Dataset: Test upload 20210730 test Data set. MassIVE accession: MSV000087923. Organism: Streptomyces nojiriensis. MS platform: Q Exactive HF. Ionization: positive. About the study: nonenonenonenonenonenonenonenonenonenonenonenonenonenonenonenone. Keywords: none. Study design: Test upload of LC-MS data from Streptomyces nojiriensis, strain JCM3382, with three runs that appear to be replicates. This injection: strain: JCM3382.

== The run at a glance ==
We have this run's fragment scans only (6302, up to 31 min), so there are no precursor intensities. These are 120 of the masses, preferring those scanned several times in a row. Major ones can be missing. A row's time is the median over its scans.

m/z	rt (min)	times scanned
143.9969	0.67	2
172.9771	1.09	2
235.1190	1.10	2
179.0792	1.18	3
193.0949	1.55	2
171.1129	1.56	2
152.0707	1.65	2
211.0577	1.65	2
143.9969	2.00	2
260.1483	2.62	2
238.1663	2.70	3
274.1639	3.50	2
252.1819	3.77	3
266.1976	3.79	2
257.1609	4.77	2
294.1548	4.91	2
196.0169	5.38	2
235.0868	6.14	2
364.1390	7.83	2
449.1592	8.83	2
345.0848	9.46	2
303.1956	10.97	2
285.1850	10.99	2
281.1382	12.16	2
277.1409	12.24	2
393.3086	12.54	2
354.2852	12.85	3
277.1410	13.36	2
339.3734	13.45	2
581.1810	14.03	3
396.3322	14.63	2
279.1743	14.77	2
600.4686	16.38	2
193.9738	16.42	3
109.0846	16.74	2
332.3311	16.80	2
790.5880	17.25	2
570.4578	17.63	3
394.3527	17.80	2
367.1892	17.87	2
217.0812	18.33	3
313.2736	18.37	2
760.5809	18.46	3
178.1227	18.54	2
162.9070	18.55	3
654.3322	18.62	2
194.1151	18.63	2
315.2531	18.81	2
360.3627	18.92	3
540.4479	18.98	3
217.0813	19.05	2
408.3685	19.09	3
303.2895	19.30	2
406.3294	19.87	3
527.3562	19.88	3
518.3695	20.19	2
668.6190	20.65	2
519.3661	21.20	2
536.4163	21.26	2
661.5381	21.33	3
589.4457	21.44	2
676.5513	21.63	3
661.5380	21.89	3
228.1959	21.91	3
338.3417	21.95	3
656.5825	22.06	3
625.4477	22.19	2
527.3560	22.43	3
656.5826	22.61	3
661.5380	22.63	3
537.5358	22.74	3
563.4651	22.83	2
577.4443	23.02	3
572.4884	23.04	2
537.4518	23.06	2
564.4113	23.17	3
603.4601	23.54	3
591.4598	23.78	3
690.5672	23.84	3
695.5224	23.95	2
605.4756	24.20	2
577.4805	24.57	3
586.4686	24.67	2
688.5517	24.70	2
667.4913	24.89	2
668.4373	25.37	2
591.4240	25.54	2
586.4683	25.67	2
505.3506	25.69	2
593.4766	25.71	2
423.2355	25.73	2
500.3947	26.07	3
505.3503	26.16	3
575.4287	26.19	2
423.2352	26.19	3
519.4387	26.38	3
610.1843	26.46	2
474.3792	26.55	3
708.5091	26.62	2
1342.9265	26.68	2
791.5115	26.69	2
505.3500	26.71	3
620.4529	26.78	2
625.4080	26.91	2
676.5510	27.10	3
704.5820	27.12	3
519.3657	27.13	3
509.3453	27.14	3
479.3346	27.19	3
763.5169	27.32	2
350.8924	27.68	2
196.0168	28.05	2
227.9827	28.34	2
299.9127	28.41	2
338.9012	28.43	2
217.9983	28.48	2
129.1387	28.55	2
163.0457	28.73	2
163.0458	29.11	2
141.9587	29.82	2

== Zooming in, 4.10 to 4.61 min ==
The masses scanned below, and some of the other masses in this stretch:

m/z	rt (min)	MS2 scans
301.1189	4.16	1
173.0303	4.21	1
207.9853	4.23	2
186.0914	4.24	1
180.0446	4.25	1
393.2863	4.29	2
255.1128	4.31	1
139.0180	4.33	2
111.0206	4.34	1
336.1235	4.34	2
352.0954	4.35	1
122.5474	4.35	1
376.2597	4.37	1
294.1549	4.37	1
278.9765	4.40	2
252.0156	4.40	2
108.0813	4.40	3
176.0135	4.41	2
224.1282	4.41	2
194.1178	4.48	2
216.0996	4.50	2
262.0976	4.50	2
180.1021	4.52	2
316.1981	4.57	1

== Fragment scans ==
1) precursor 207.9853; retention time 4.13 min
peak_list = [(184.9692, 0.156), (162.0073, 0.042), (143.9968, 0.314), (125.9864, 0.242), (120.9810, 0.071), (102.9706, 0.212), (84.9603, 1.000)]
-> Likely inorganic or metal-containing ion. Confidence 0.80.

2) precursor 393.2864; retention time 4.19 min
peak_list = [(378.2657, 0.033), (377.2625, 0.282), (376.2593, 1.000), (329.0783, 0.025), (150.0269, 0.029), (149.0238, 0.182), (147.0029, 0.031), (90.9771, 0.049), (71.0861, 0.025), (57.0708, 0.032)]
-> Neutral losses: NH3 to 376.2593. Candidate ion formulas, none certain: C21H37N4O3+, score 0.97. The first would be C21H36N4O3 as [M+H]+. If C21H37N4O3+: assigned product ions: 376.2593 C21H34N3O3+, 149.0238 C8H5O3+.

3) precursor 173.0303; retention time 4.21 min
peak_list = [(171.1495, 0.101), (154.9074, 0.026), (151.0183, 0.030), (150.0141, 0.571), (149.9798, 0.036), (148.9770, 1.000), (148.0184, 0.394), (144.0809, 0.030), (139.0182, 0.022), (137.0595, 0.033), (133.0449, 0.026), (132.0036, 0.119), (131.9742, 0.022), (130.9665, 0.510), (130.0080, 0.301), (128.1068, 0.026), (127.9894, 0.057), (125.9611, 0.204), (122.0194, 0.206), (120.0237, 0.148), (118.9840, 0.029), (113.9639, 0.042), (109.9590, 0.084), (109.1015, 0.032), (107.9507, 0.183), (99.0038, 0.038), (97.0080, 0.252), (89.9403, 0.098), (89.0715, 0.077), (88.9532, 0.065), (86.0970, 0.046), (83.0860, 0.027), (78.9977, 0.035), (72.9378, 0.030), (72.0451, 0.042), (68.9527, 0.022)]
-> No confident match or formula.

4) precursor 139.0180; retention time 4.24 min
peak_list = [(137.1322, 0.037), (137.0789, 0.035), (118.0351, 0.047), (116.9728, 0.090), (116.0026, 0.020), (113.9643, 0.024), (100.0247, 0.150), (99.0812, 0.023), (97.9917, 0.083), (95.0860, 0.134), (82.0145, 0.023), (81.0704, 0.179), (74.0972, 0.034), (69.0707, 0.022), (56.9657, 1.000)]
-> No annotation.

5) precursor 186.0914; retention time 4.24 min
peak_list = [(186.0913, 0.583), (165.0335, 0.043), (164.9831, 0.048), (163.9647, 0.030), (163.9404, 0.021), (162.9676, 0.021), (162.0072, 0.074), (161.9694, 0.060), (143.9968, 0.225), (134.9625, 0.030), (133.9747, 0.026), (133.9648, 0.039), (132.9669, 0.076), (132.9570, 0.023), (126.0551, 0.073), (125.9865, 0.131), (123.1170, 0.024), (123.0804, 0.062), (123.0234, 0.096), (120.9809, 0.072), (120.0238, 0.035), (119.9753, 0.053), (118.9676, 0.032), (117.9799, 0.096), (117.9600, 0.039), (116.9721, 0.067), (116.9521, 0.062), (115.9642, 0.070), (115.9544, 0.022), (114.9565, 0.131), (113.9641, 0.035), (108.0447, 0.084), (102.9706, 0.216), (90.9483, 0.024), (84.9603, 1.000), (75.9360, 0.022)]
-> Small ions: 108.0447 C6H6NO+.

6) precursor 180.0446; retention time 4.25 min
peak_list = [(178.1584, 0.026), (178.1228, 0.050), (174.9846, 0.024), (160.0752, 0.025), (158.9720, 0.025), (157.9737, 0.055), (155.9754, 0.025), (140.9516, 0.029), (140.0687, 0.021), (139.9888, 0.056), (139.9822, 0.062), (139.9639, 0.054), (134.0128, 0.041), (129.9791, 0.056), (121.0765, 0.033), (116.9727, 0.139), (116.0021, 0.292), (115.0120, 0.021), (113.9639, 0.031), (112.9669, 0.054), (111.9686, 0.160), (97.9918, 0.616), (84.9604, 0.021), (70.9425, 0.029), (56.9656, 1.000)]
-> Reads as calcium adduct ion (CaC6H10N3O+). Confidence 0.52.

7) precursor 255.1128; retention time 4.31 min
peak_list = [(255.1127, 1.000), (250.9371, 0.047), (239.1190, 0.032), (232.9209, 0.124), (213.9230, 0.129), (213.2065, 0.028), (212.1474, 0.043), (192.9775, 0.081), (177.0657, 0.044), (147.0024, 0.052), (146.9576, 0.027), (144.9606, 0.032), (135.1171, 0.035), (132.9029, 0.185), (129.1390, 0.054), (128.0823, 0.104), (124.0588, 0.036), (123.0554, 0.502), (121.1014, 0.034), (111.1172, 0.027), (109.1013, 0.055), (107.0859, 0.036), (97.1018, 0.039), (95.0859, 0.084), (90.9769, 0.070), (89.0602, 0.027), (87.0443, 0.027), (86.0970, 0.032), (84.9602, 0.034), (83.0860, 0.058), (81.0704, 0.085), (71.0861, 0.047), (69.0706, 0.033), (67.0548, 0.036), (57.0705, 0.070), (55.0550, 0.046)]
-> Best ion formula, uncertain: C15H15N2O2+. The call may need more than this one scan.

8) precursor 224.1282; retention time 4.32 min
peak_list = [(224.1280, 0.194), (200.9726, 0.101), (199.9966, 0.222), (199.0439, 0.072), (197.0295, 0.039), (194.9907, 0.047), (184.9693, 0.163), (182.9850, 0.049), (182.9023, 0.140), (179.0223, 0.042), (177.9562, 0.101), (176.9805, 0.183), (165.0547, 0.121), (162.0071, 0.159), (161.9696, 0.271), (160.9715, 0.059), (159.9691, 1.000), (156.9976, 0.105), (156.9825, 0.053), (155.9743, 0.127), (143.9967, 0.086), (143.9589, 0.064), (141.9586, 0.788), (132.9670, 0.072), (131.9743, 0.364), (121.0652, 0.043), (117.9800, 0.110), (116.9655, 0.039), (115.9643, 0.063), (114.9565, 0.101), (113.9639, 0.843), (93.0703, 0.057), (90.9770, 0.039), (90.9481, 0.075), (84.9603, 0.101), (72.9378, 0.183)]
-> Best ion formula, uncertain: C12H18NO3+. The call may need more than this one scan. Some main peaks are unassigned, so the spectrum may be mixed.

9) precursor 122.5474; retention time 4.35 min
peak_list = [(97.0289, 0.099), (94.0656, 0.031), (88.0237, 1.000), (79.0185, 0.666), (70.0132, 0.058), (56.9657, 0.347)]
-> No confident match or formula.

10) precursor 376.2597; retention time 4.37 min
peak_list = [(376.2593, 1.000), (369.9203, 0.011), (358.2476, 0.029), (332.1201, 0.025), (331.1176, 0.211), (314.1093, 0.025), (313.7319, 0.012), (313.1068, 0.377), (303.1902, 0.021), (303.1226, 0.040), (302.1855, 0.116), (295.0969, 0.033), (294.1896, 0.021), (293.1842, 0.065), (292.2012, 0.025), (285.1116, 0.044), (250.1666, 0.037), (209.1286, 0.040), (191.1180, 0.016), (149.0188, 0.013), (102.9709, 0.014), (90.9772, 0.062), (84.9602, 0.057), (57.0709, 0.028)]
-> Best ion formula, uncertain: C21H34N3O3+. The call may need more than this one scan.

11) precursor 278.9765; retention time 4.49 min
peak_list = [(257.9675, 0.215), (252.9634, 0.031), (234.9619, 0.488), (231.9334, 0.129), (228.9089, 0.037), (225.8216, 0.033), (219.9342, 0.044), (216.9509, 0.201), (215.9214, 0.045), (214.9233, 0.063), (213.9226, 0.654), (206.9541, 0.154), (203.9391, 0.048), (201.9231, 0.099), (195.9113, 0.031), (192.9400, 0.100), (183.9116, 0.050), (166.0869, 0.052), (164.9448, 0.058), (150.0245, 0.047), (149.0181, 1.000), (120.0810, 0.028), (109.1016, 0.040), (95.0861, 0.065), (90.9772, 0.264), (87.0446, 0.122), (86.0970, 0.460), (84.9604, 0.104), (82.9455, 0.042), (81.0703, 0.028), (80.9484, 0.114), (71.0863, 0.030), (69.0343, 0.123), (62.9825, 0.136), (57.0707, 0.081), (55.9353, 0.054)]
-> Likely inorganic or metal-containing ion. Confidence 0.80.

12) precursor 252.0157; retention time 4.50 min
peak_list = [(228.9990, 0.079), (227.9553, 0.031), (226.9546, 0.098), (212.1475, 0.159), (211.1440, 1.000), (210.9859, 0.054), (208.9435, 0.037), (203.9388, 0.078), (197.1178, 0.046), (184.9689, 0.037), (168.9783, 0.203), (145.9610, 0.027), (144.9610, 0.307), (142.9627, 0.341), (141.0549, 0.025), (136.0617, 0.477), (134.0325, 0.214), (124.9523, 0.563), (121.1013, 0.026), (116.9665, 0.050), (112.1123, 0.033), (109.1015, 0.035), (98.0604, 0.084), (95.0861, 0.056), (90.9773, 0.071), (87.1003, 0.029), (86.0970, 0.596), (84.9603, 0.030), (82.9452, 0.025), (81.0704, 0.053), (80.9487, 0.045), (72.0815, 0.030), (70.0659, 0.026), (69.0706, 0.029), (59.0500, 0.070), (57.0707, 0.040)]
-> Small ions: 98.0604 C5H8NO+.

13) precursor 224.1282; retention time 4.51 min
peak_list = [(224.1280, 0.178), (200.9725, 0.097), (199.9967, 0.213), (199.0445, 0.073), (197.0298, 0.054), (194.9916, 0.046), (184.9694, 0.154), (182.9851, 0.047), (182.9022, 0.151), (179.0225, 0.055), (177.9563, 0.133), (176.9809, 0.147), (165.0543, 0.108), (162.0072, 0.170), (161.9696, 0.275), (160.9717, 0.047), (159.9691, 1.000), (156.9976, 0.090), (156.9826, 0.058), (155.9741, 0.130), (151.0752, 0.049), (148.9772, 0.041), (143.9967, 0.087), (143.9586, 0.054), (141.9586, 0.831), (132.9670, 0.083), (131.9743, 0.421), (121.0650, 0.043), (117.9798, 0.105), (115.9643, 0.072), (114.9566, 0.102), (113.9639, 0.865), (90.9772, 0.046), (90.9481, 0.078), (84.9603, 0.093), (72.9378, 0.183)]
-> Best ion formula, uncertain: C12H18NO3+. The call may need more than this one scan. Some main peaks are unassigned, so the spectrum may be mixed.

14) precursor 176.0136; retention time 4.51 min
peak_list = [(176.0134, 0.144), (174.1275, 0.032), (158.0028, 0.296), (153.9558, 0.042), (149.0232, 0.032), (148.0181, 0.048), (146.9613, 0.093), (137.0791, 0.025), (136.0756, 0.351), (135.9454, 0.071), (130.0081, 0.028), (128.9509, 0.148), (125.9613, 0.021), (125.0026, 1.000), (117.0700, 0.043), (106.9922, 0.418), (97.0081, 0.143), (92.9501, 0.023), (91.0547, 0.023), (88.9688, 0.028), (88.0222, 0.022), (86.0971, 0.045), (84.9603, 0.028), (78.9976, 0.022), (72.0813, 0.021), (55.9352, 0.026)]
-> Neutral losses: H2O to 158.0028.

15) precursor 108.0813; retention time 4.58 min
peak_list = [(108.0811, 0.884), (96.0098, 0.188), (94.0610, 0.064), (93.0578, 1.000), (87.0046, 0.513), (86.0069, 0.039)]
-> [M+H]+ of C7H9N; probably N-Methylaniline, CNc1ccccc1 or a near isomer. Confidence 0.83.
Chance of each structure for C7H9N [M+H]+:
N-Methylaniline, CNc1ccccc1: 0.46
other: 0.54
Assigned peaks:
108.0811 C7H10N+ (precursor)
93.0578 C6H7N+•

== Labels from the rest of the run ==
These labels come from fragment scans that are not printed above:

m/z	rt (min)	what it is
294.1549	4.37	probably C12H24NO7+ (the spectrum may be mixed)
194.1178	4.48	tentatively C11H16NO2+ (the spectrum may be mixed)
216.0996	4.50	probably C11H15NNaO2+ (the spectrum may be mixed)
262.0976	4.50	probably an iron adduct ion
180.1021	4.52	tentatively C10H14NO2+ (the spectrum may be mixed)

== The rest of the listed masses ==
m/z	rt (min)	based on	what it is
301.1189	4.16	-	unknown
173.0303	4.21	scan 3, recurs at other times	unknown (perhaps background, or a peak's tail)
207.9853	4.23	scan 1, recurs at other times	probably an inorganic or metal-containing ion (perhaps background, or a peak's tail)
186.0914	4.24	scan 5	unknown
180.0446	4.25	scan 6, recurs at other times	probably a calcium adduct ion (perhaps background, or a peak's tail)
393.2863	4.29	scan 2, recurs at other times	unknown (perhaps background, or a peak's tail)
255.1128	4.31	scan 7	tentatively C15H15N2O2+
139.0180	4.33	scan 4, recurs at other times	unknown (perhaps background, or a peak's tail)
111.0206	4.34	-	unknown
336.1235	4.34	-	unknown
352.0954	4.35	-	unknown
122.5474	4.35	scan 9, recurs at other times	unknown (perhaps background, or a peak's tail)
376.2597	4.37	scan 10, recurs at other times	tentatively C21H34N3O3+ (perhaps background, or a peak's tail)
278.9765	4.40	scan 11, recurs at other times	probably an inorganic or metal-containing ion (perhaps background, or a peak's tail)
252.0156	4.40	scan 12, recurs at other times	unknown (perhaps background, or a peak's tail)
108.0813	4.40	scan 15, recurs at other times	likely N-Methylaniline or an isomer, C7H9N [M+H]+ (perhaps background, or a peak's tail)
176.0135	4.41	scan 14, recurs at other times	unknown (perhaps background, or a peak's tail)
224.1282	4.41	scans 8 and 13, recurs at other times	tentatively C12H18NO3+ (the spectrum may be mixed) (perhaps background, or a peak's tail)
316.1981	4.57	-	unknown